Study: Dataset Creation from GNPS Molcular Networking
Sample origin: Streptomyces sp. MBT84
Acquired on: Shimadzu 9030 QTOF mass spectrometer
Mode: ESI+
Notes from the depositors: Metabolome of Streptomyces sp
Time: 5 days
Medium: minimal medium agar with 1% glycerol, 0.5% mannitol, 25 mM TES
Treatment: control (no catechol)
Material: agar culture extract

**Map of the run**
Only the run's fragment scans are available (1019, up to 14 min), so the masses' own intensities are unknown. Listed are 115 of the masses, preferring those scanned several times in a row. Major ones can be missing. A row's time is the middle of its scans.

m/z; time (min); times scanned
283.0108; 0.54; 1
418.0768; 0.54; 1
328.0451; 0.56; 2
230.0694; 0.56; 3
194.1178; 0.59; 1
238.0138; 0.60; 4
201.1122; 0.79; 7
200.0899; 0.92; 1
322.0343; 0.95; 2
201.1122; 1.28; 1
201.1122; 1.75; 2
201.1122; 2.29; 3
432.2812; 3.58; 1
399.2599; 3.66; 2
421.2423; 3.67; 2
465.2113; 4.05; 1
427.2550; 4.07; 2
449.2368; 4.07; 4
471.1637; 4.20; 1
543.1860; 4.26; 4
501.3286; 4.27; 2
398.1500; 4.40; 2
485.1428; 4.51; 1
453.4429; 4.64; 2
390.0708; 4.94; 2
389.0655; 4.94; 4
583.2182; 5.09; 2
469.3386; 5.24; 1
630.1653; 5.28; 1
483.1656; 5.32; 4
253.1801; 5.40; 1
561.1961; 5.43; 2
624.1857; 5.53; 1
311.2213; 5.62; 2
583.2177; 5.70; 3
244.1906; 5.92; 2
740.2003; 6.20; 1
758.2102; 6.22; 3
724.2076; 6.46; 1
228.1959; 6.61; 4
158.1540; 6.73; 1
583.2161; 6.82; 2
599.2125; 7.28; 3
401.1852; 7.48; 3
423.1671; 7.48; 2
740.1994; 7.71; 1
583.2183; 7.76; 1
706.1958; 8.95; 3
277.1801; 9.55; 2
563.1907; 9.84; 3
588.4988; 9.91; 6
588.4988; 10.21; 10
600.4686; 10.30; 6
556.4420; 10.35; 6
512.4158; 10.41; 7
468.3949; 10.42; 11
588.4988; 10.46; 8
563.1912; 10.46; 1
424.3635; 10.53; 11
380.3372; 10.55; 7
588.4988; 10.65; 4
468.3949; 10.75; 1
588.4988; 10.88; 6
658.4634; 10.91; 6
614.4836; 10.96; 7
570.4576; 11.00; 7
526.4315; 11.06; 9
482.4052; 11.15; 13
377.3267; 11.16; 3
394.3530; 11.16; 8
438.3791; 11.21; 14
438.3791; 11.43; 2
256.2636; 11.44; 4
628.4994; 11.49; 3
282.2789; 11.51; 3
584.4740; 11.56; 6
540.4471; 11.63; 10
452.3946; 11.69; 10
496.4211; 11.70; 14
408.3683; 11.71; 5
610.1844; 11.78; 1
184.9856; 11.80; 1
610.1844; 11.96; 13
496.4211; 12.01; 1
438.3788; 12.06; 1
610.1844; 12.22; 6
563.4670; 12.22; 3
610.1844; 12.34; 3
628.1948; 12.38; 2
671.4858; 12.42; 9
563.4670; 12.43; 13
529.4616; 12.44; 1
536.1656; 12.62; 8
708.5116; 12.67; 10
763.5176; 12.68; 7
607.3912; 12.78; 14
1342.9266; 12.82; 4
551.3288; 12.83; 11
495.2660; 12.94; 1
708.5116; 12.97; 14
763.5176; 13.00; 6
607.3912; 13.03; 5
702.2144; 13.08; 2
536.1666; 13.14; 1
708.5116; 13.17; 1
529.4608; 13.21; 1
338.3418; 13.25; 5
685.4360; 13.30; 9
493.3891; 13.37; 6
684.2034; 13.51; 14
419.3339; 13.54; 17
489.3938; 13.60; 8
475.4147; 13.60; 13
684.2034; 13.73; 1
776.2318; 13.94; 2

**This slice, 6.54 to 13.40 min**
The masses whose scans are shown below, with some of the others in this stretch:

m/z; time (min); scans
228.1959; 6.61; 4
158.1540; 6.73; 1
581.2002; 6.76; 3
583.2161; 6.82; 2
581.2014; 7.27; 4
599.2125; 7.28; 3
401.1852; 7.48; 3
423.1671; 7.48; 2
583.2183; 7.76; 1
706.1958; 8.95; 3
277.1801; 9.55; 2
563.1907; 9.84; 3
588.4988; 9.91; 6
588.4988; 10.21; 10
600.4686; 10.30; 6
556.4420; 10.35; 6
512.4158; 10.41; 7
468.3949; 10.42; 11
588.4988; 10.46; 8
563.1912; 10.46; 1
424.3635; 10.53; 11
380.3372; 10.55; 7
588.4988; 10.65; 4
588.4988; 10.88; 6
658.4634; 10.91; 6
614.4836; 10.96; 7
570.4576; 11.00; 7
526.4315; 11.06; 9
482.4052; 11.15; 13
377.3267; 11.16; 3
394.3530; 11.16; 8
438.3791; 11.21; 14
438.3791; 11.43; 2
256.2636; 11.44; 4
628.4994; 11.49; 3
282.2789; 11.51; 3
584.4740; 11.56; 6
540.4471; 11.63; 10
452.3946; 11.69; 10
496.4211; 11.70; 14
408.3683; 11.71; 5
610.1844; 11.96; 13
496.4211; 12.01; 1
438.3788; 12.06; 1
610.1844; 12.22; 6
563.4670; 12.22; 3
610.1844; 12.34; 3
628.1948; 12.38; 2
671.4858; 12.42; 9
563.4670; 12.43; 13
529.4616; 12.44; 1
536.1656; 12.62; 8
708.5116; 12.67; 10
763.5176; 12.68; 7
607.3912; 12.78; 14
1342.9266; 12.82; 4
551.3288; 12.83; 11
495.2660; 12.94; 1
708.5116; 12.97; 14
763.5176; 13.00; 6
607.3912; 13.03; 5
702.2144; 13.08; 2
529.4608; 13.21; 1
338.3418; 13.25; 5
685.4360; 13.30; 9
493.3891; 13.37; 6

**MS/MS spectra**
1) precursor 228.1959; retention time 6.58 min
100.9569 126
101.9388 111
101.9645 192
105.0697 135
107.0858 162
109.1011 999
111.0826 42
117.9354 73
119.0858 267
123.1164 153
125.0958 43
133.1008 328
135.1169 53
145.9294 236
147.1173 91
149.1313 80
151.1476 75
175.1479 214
Composition C13H26NO2+; not identified further. Confidence 1.00.
Annotated peaks: 105.0697 C8H9+; 107.0858 C8H11+; 109.1011 C8H13+ loss of C5H13NO2; 119.0858 C9H11+; 123.1164 C9H15+ loss of C4H11NO2; 125.0958 C8H13O+ loss of C5H13NO; 133.1008 C10H13+; 135.1169 C10H15+; 147.1173 C11H15+; 151.1476 C11H19+ loss of C2H7NO2; 175.1479 C13H19+ loss of 2 H2O + NH3

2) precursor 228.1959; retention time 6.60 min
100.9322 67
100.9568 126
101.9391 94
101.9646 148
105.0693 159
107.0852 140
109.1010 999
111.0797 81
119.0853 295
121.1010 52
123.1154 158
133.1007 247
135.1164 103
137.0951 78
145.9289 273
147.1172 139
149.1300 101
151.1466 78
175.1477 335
Composition C13H26NO2+; not identified further. Confidence 1.00.
Annotated peaks: 105.0693 C8H9+; 107.0852 C8H11+; 109.1010 C8H13+ loss of C5H13NO2; 111.0797 C7H11O+ loss of C6H15NO; 119.0853 C9H11+; 121.1010 C9H13+; 133.1007 C10H13+; 135.1164 C10H15+; 147.1172 C11H15+; 175.1477 C13H19+ loss of 2 H2O + NH3

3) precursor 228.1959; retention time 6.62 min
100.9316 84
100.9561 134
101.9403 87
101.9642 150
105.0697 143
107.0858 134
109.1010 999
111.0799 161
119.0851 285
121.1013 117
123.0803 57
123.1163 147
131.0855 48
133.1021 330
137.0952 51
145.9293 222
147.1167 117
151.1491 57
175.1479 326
Composition C13H26NO2+; not identified further. Confidence 1.00.
Annotated peaks: 105.0697 C8H9+; 107.0858 C8H11+; 109.1010 C8H13+ loss of C5H13NO2; 111.0799 C7H11O+ loss of C6H15NO; 119.0851 C9H11+; 121.1013 C9H13+; 123.0803 C8H11O+; 123.1163 C9H15+ loss of C4H11NO2; 147.1167 C11H15+; 175.1479 C13H19+ loss of 2 H2O + NH3

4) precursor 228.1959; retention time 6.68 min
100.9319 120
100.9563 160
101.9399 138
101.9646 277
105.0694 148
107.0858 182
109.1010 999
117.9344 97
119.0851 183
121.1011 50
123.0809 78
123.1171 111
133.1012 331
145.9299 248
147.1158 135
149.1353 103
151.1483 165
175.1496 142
Composition C13H26NO2+; not identified further. Confidence 1.00.
Annotated peaks: 105.0694 C8H9+; 107.0858 C8H11+; 109.1010 C8H13+ loss of C5H13NO2; 119.0851 C9H11+; 121.1011 C9H13+; 123.0809 C8H11O+; 123.1171 C9H15+ loss of C4H11NO2; 133.1012 C10H13+; 147.1158 C11H15+; 151.1483 C11H19+ loss of C2H7NO2

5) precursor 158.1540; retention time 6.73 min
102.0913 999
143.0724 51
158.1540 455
Composition C9H20NO+; not identified further. Confidence 0.99.
Annotated peaks: 102.0913 C5H12NO+ loss of C4H8; 158.1540 precursor

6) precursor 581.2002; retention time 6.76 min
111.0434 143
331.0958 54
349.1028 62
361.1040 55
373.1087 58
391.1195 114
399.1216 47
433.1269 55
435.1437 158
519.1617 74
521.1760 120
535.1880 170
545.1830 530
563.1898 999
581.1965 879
Formula only (level 4): C27H27F2N8O3P, [M+H]+.
Annotated peaks: 535.1880 C26H27FN7O3P+•; 581.1965 precursor

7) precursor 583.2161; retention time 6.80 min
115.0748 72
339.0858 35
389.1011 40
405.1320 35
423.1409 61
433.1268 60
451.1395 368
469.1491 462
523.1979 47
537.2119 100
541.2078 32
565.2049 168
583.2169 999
Likely formula C31H34O11 ([M+H]+, ion C31H35O11+). Confidence 0.93.
Annotated peaks: 115.0748 C6H11O2+; 339.0858 C19H15O6+; 389.1011 C23H17O6+ loss of C8H18O5; 405.1320 C24H21O6+ loss of C7H14O5; 433.1268 C25H21O7+ loss of C6H14O4; 451.1395 C25H23O8+ loss of C6H12O3; 469.1491 C25H25O9+ loss of C6H10O2; 523.1979 C29H31O9+ loss of C2H4O2; 537.2119 C30H33O9+ loss of CH2O2; 541.2078 C29H33O10+ loss of C2H2O; 565.2049 C31H33O10+ loss of H2O; 583.2169 precursor

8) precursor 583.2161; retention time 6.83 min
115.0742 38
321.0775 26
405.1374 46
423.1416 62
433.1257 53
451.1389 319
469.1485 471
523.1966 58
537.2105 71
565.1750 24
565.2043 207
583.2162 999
Likely formula C31H34O11 ([M+H]+, ion C31H35O11+). Confidence 0.93.
Annotated peaks: 405.1374 C17H25O11+ loss of C14H10; 451.1389 C25H23O8+ loss of C6H12O3; 469.1485 C25H25O9+ loss of C6H10O2; 523.1966 C29H31O9+ loss of C2H4O2; 537.2105 C30H33O9+ loss of CH2O2; 565.2043 C31H33O10+ loss of H2O; 583.2162 precursor

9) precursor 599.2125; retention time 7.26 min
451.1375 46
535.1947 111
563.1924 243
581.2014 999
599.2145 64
Likely formula C31H34O12 ([M+H]+, ion C31H35O12+). Confidence 0.91.
Annotated peaks: 451.1375 C25H23O8+ loss of C6H12O4; 535.1947 C30H31O9+ loss of CH2O2 + H2O; 563.1924 C31H31O10+ loss of 2 H2O; 581.2014 C31H33O11+ loss of H2O; 599.2145 precursor

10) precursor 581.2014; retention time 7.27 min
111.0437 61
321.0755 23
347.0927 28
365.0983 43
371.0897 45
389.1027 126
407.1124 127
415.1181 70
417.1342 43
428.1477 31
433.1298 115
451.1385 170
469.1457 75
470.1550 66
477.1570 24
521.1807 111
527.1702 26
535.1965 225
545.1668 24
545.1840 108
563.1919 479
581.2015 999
Composition C31H33O11+; not identified further. This ion alone may not settle the call. Confidence 0.94.
Annotated peaks: 111.0437 C6H7O2+; 321.0755 C19H13O5+; 371.0897 C23H15O5+; 389.1027 C23H17O6+ loss of C8H16O5; 407.1124 C23H19O7+ loss of C8H14O4; 415.1181 C25H19O6+ loss of C6H14O5; 417.1342 C25H21O6+ loss of C6H12O5; 451.1385 C25H23O8+ loss of C6H10O3; 470.1550 C25H26O9+•; 521.1807 C29H29O9+ loss of C2H4O2; 527.1702 C31H27O8+ loss of 3 H2O; 535.1965 C30H31O9+ loss of CH2O2; 563.1919 C31H31O10+ loss of H2O; 581.2015 precursor

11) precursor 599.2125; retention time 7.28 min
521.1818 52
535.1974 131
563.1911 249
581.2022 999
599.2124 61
Likely formula C31H34O12 ([M+H]+, ion C31H35O12+). Confidence 0.91.
Annotated peaks: 521.1818 C29H29O9+ loss of C2H6O3; 535.1974 C30H31O9+ loss of CH2O2 + H2O; 563.1911 C31H31O10+ loss of 2 H2O; 581.2022 C31H33O11+ loss of H2O; 599.2124 precursor

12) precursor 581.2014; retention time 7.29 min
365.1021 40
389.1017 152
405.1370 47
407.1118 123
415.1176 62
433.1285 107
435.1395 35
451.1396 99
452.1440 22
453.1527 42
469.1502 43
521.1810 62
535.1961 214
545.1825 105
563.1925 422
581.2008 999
Composition C31H33O11+; not identified further. This ion alone may not settle the call. Confidence 0.96.
Annotated peaks: 365.1021 C21H17O6+; 389.1017 C23H17O6+ loss of C8H16O5; 407.1118 C23H19O7+ loss of C8H14O4; 415.1176 C25H19O6+ loss of C6H14O5; 433.1285 C25H21O7+ loss of C6H12O4; 451.1396 C25H23O8+ loss of C6H10O3; 453.1527 C25H25O8+ loss of C6H8O3; 469.1502 C25H25O9+ loss of C6H8O2; 521.1810 C29H29O9+ loss of C2H4O2; 535.1961 C30H31O9+ loss of CH2O2; 545.1825 C31H29O9+ loss of 2 H2O; 563.1925 C31H31O10+ loss of H2O; 581.2008 precursor

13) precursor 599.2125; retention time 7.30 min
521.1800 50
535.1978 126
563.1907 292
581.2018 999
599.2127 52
Likely formula C31H34O12 ([M+H]+, ion C31H35O12+). Confidence 0.91.
Annotated peaks: 521.1800 C29H29O9+ loss of C2H6O3; 535.1978 C30H31O9+ loss of CH2O2 + H2O; 563.1907 C31H31O10+ loss of 2 H2O; 581.2018 C31H33O11+ loss of H2O; 599.2127 precursor

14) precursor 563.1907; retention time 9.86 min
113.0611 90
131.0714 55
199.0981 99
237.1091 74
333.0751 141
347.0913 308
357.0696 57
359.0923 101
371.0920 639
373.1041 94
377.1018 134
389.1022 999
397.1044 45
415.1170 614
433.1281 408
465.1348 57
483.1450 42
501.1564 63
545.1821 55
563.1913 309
Composition C31H31O10+; not identified further. Confidence 0.95.
Annotated peaks: 333.0751 C20H13O5+; 347.0913 C21H15O5+; 359.0923 C22H15O5+; 371.0920 C23H15O5+ loss of C8H16O5; 377.1018 C22H17O6+ loss of C9H14O4; 389.1022 C23H17O6+ loss of C8H14O4; 415.1170 C25H19O6+ loss of C6H12O4; 433.1281 C25H21O7+ loss of C6H10O3; 465.1348 C29H21O6+; 483.1450 C29H23O7+; 545.1821 C31H29O9+ loss of H2O; 563.1913 precursor

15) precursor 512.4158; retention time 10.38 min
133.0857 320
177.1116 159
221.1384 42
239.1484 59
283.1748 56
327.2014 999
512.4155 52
Likely formula C26H54O8 ([M+NH4]+, ion C26H58NO8+). Confidence 0.96. Likely class: Organooxygen compounds.
Chance of each structure for C26H54O8 [M+NH4]+: Dodecylheptaglycol, CCCCCCCCCCCCOCCOCCOCCOCCOCCOCCOCCO (0.18); CCCCCCCCCCC(C)OCCOCCOCCOCCOCCOCCOCCO (in silico) (0.07); CCCCCCCC(CCCC)OCCOCCOCCOCCOCCOCCOCCO (0.06); something else (0.69)
Annotated peaks: 133.0857 C6H13O3+; 177.1116 C8H17O4+; 221.1384 C10H21O5+; 239.1484 C10H23O6+; 283.1748 C12H27O7+; 327.2014 C14H31O8+ loss of C12H27N; 512.4155 precursor

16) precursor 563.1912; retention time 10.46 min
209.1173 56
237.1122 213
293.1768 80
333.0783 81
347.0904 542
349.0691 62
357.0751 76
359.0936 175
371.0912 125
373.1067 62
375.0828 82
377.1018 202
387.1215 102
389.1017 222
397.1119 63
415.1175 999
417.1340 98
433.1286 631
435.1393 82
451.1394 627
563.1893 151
Composition C31H31O10+; not identified further. Confidence 0.95.
Annotated peaks: 209.1173 C12H17O3+; 237.1122 C13H17O4+; 347.0904 C21H15O5+; 349.0691 C20H13O6+; 357.0751 C22H13O5+; 371.0912 C23H15O5+ loss of C8H16O5; 373.1067 C23H17O5+ loss of C8H14O5; 377.1018 C22H17O6+ loss of C9H14O4; 387.1215 C24H19O5+ loss of C7H12O5; 389.1017 C23H17O6+ loss of C8H14O4; 397.1119 C18H21O10+ loss of C13H10; 415.1175 C25H19O6+ loss of C6H12O4; 417.1340 C25H21O6+ loss of C6H10O4; 433.1286 C25H21O7+ loss of C6H10O3; 451.1394 C25H23O8+ loss of C6H8O2; 563.1893 precursor

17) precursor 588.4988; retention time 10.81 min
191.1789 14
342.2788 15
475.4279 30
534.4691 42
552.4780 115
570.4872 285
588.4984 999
Likely formula C37H65NO4 ([M+H]+, ion C37H66NO4+). Confidence 0.95. Likely class: Prenol lipids.
Chance of each structure for C37H65NO4 [M+H]+: CC(=O)NCC(O)C(O)C(O)CCC(C)C1CCC2(C)C1CCC1(C)C2CCC2C3(C)CCCC(C)(C)C3CCC21C (in silico) (0.21); something else (0.79)
Annotated peaks: 191.1789 C14H23+; 342.2788 C23H36NO+; 475.4279 C35H55+; 552.4780 C37H62NO2+ loss of 2 H2O; 570.4872 C37H64NO3+ loss of H2O; 588.4984 precursor

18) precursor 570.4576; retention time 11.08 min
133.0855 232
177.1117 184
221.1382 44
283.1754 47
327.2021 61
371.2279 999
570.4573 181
Likely formula C29H60O9 ([M+NH4]+, ion C29H64NO9+). Confidence 0.95.
Chance of each structure for C29H60O9 [M+NH4]+: CCCCCCCCCCCC(C)OCCOCCOCCOCCOCCOCCOCCOCCO (0.23); CCCCCCCCCCCCCOCCOCCOCCOCCOCCOCCOCCOCCO (0.06); CCCCCCC(CCCCCC)OCCOCCOCCOCCOCCOCCOCCOCCO (in silico) (0.03); something else (0.68)
Annotated peaks: 133.0855 C6H13O3+; 177.1117 C8H17O4+; 221.1382 C10H21O5+; 283.1754 C12H27O7+; 327.2021 C14H31O8+; 371.2279 C16H35O9+ loss of C13H29N; 570.4573 precursor

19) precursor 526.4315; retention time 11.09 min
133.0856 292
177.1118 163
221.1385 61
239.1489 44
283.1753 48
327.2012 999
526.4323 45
Likely formula C27H56O8 ([M+NH4]+, ion C27H60NO8+). Confidence 0.91. Likely class: Organooxygen compounds.
Annotated peaks: 239.1489 C10H23O6+; 283.1753 C12H27O7+; 327.2012 C14H31O8+ loss of C13H29N; 526.4323 precursor

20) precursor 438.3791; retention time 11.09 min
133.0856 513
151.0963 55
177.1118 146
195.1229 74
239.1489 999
Likely formula C23H48O6 ([M+NH4]+, ion C23H52NO6+). Confidence 0.92. Likely class: Organooxygen compounds.
Chance of each structure for C23H48O6 [M+NH4]+: 2-[2-[2-[2-(2-tridecoxyethoxy)ethoxy]ethoxy]ethoxy]ethanol, CCCCCCCCCCCCCOCCOCCOCCOCCOCCO (0.13); CCCCCCCCCCCC(C)OCCOCCOCCOCCOCCO (in silico) (0.12); something else (0.75)
Annotated peaks: 151.0963 C6H15O4+; 195.1229 C8H19O5+; 239.1489 C10H23O6+ loss of C13H29N

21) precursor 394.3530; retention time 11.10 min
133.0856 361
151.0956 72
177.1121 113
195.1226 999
Likely formula C21H44O5 ([M+NH4]+, ion C21H48NO5+). Confidence 0.97. Likely class: Organooxygen compounds.
Chance of each structure for C21H44O5 [M+NH4]+: 2-[2-[2-(2-tridecoxyethoxy)ethoxy]ethoxy]ethanol, CCCCCCCCCCCCCOCCOCCOCCOCCO (0.43); 2-[2-[2-(2-tridecan-7-yloxyethoxy)ethoxy]ethoxy]ethanol, CCCCCCC(CCCCCC)OCCOCCOCCOCCO (0.03); CCCCCCCCCCCC(C)OCCOCCOCCOCCO (in silico) (0.03); something else (0.51)
Annotated peaks: 151.0956 C6H15O4+; 195.1226 C8H19O5+ loss of C13H29N

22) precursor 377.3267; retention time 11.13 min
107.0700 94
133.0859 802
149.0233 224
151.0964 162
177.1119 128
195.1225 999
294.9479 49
Comes out with scan 21, and the two masses fit one molecule, C21H44O5, as [M+NH4]+ there and [M+H]+ here. So this ion is probably C21H45O5+.
Chance of each structure for C21H44O5 [M+H]+: 2-[2-[2-(2-tridecoxyethoxy)ethoxy]ethoxy]ethanol, CCCCCCCCCCCCCOCCOCCOCCOCCO (0.45); 2-[2-[2-[2-(11-methyldodecoxy)ethoxy]ethoxy]ethoxy]ethanol, CC(C)CCCCCCCCCCOCCOCCOCCOCCO (0.06); something else (0.49)
Annotated peaks: 107.0700 C4H11O3+; 151.0964 C6H15O4+; 195.1225 C8H19O5+ loss of C13H26

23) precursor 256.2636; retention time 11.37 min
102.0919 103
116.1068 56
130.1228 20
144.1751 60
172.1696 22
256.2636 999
Likely formula C16H33NO ([M+H]+, ion C16H34NO+). Confidence 0.91. Likely class: Fatty Acyls.
Chance of each structure for C16H33NO [M+H]+: N-undecylpentanamide, CCCCCCCCCCCNC(=O)CCCC (0.28); N,N-dimethyltetradecanamide, CCCCCCCCCCCCCC(=O)N(C)C (0.08); N-(9-methyldecyl)pentanamide, CCCCC(=O)NCCCCCCCCC(C)C (0.06); amylamine-C11:0, CCCCCCCCCCC(=O)NCCCCC (0.04); something else (0.54)
Annotated peaks: 102.0919 C5H12NO+ loss of C11H22; 116.1068 C6H14NO+ loss of C10H20; 130.1228 C7H16NO+ loss of C9H18; 144.1751 C9H22N+ loss of C7H12O; 172.1696 C10H22NO+ loss of C6H12; 256.2636 precursor

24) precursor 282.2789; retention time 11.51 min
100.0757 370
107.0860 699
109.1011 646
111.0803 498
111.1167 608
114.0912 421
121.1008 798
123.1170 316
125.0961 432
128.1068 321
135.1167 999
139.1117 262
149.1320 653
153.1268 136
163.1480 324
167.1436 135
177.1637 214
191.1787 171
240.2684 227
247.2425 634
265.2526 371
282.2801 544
[M+H]+ of C18H35NO. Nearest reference: FA 18:1 amide; the fit is partial. Class: fatty acid amide.
Annotated peaks: 100.0757 C5H10NO+ loss of C13H26; 107.0860 C8H11+; 109.1011 C8H13+ loss of C10H23NO; 111.0803 C7H11O+ loss of C11H25N; 111.1167 C8H15+ loss of C10H21NO; 114.0912 C6H12NO+ loss of C12H24; 121.1008 C9H13+; 123.1170 C9H15+ loss of C9H21NO; 125.0961 C8H13O+ loss of C10H23N; 128.1068 C7H14NO+ loss of C11H22; 135.1167 C10H15+; 139.1117 C9H15O+ loss of C9H21N; 149.1320 C11H17+; 153.1268 C10H17O+ loss of C8H19N; 167.1436 C11H19O+ loss of C7H17N; 247.2425 C18H31+ loss of H2O + NH3; 265.2526 C18H33O+ loss of NH3; 282.2801 precursor

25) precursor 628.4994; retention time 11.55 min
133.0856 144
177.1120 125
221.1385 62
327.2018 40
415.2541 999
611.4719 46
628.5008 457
Likely formula C32H66O10 ([M+NH4]+, ion C32H70NO10+). Confidence 0.92.
Chance of each structure for C32H66O10 [M+NH4]+: CCCCCCCCCCCCCCOCCOCCOCCOCCOCCOCCOCCOCCOCCO (0.39); CCCCCCCCCCCCC(C)OCCOCCOCCOCCOCCOCCOCCOCCOCCO (in silico) (0.04); something else (0.57)
Annotated peaks: 133.0856 C6H13O3+; 177.1120 C8H17O4+; 221.1385 C10H21O5+; 327.2018 C14H31O8+; 415.2541 C18H39O10+; 611.4719 C32H67O10+ loss of NH3; 628.5008 precursor

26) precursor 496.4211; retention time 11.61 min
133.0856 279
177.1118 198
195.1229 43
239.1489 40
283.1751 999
Likely formula C26H54O7 ([M+NH4]+, ion C26H58NO7+). Confidence 0.94. Likely class: Organooxygen compounds.
Chance of each structure for C26H54O7 [M+NH4]+: 3,6,9,12,15,18-Hexaoxadotriacontan-1-ol, CCCCCCCCCCCCCCOCCOCCOCCOCCOCCOCCO (0.43); CCCCCCCCCCCCC(C)OCCOCCOCCOCCOCCOCCO (in silico) (0.07); something else (0.50)
Annotated peaks: 195.1229 C8H19O5+; 239.1489 C10H23O6+; 283.1751 C12H27O7+

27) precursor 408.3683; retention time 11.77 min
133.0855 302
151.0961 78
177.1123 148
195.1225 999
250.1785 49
Likely formula C22H46O5 ([M+NH4]+, ion C22H50NO5+). Confidence 0.91. Likely class: Organooxygen compounds.
Chance of each structure for C22H46O5 [M+NH4]+: 2-[2-[2-(2-tetradecoxyethoxy)ethoxy]ethoxy]ethanol, CCCCCCCCCCCCCCOCCOCCOCCOCCO (0.47); CCCCCCCCCCC(C)CCOCCOCCOCCOCCO (in silico) (0.03); something else (0.50)
Annotated peaks: 151.0961 C6H15O4+; 195.1225 C8H19O5+

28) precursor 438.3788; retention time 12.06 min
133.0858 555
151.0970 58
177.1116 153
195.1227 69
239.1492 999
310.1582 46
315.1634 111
Likely formula C23H48O6 ([M+NH4]+, ion C23H52NO6+). Confidence 0.91. Likely class: Organooxygen compounds.
Chance of each structure for C23H48O6 [M+NH4]+: 2-[2-[2-[2-(2-tridecoxyethoxy)ethoxy]ethoxy]ethoxy]ethanol, CCCCCCCCCCCCCOCCOCCOCCOCCOCCO (0.13); CCCCCCCCCCCC(C)OCCOCCOCCOCCOCCO (in silico) (0.12); something else (0.75)
Annotated peaks: 151.0970 C6H15O4+; 195.1227 C8H19O5+; 239.1492 C10H23O6+ loss of C13H29N

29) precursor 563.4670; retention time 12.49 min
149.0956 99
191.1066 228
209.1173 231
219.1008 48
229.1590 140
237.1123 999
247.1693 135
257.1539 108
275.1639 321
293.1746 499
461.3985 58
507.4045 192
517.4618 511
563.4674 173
Ion formula probably C35H63O5+. Confidence 0.87.
Annotated peaks: 149.0956 C10H13O+; 191.1066 C12H15O2+; 209.1173 C12H17O3+; 219.1008 C13H15O3+; 229.1590 C16H21O+; 237.1123 C13H17O4+; 247.1693 C16H23O2+; 257.1539 C17H21O2+; 275.1639 C17H23O3+; 293.1746 C17H25O4+; 461.3985 C30H53O3+ loss of C5H10O2; 507.4045 C31H55O5+ loss of C4H8; 517.4618 C34H61O3+ loss of CH2O2; 563.4674 precursor

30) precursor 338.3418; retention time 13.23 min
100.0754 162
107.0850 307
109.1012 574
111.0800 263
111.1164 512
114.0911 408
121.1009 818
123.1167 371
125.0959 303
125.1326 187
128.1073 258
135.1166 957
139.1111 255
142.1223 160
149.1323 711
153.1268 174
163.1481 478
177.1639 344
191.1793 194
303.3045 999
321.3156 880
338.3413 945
Level 3: C22H43NO | [M+H]+ | FA 22:1 amide or isomer. (fatty acid amide).
Annotated peaks: 100.0754 C5H10NO+; 107.0850 C8H11+; 109.1012 C8H13+; 111.1164 C8H15+; 114.0911 C6H12NO+; 121.1009 C9H13+; 123.1167 C9H15+; 125.0959 C8H13O+; 128.1073 C7H14NO+; 135.1166 C10H15+; 139.1111 C9H15O+ loss of C13H29N; 142.1223 C8H16NO+ loss of C14H28; 149.1323 C11H17+; 153.1268 C10H17O+ loss of C12H27N; 163.1481 C12H19+; 177.1639 C13H21+; 303.3045 C22H39+ loss of H2O + NH3; 321.3156 C22H41O+ loss of NH3; 338.3413 precursor

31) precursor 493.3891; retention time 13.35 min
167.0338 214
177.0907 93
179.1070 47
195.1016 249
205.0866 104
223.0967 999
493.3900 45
Ion formula probably C30H53O5+. Confidence 0.84.
Annotated peaks: 167.0338 C8H7O4+; 177.0907 C11H13O2+; 179.1070 C11H15O2+; 195.1016 C11H15O3+; 205.0866 C12H13O3+; 223.0967 C12H15O4+; 493.3900 precursor

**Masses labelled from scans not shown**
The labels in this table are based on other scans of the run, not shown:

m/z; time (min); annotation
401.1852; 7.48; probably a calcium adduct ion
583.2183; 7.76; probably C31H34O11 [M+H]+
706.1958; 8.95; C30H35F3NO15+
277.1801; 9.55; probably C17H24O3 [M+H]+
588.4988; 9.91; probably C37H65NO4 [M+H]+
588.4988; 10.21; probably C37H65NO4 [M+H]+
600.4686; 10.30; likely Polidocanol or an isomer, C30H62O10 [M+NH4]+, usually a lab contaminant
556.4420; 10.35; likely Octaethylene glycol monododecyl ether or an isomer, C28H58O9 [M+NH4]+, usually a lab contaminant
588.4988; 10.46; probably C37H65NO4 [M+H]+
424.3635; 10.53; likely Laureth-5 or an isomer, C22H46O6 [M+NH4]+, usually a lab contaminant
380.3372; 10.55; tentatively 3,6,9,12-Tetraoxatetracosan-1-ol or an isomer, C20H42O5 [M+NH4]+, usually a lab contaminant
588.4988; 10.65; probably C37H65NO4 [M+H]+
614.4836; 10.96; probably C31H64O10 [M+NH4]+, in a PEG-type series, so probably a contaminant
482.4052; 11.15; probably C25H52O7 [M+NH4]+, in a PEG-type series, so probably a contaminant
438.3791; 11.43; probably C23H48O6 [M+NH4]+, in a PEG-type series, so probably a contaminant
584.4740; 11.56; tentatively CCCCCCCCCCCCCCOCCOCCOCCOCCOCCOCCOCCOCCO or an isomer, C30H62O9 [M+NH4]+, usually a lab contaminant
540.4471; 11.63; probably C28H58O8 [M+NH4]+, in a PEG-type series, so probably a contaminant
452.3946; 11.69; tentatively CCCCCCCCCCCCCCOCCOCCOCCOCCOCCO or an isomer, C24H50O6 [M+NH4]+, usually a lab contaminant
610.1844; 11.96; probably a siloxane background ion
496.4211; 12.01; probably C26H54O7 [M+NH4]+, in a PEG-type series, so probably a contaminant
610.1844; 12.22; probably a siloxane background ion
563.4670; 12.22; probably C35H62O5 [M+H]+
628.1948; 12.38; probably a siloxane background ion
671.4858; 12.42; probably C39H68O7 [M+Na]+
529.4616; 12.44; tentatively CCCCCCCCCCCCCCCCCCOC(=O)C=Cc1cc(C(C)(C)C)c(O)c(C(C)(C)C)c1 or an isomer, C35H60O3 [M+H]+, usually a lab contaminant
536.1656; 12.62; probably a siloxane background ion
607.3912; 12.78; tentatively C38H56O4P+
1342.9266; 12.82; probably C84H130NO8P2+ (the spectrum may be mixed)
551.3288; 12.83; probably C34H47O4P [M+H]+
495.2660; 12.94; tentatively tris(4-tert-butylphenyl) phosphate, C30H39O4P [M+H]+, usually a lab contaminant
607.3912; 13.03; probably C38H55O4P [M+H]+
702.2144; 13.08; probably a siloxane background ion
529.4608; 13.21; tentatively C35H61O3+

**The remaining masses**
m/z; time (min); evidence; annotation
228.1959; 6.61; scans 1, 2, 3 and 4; C13H26NO2+
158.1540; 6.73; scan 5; C9H20NO+
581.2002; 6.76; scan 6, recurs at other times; probably C27H27F2N8O3P [M+H]+ (perhaps background, or a peak's tail)
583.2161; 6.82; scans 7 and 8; probably C31H34O11 [M+H]+
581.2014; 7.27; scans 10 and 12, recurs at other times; probably C31H33O11+ (perhaps background, or a peak's tail)
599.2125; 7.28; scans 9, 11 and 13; probably C31H34O12 [M+H]+
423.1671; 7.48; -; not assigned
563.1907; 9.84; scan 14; C31H31O10+
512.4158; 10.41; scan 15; probably C26H54O8 [M+NH4]+
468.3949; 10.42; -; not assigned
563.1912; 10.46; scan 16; C31H31O10+
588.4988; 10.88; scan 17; probably C37H65NO4 [M+H]+
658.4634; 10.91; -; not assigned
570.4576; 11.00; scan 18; probably C29H60O9 [M+NH4]+, in a PEG-type series, so probably a contaminant
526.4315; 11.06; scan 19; probably C27H56O8 [M+NH4]+, in a PEG-type series, so probably a contaminant
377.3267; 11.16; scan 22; probably C21H44O5 [M+H]+
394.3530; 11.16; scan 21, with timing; probably [M+NH4]+ of the molecule that gives 377.3267 (C21H44O5)
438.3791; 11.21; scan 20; probably C23H48O6 [M+NH4]+, in a PEG-type series, so probably a contaminant
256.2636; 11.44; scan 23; probably C16H33NO [M+H]+
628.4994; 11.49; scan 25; probably C32H66O10 [M+NH4]+, in a PEG-type series, so probably a contaminant
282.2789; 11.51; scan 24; tentatively FA 18:1 amide or an isomer, C18H35NO [M+H]+, usually a lab contaminant
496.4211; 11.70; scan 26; probably C26H54O7 [M+NH4]+, in a PEG-type series, so probably a contaminant
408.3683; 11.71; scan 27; probably C22H46O5 [M+NH4]+, in a PEG-type series, so probably a contaminant
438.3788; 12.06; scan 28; probably C23H48O6 [M+NH4]+
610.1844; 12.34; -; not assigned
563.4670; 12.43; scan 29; tentatively C35H63O5+
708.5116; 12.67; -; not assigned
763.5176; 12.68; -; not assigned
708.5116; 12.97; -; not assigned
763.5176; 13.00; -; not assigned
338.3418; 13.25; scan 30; tentatively FA 22:1 amide or an isomer, C22H43NO [M+H]+, usually a lab contaminant
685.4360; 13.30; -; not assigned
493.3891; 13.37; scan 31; tentatively C30H53O5+

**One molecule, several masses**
- At 11.16 min, 2 masses probably come from one molecule, C21H44O5: 377.3267 [M+H]+ and 394.3530 [M+NH4]+.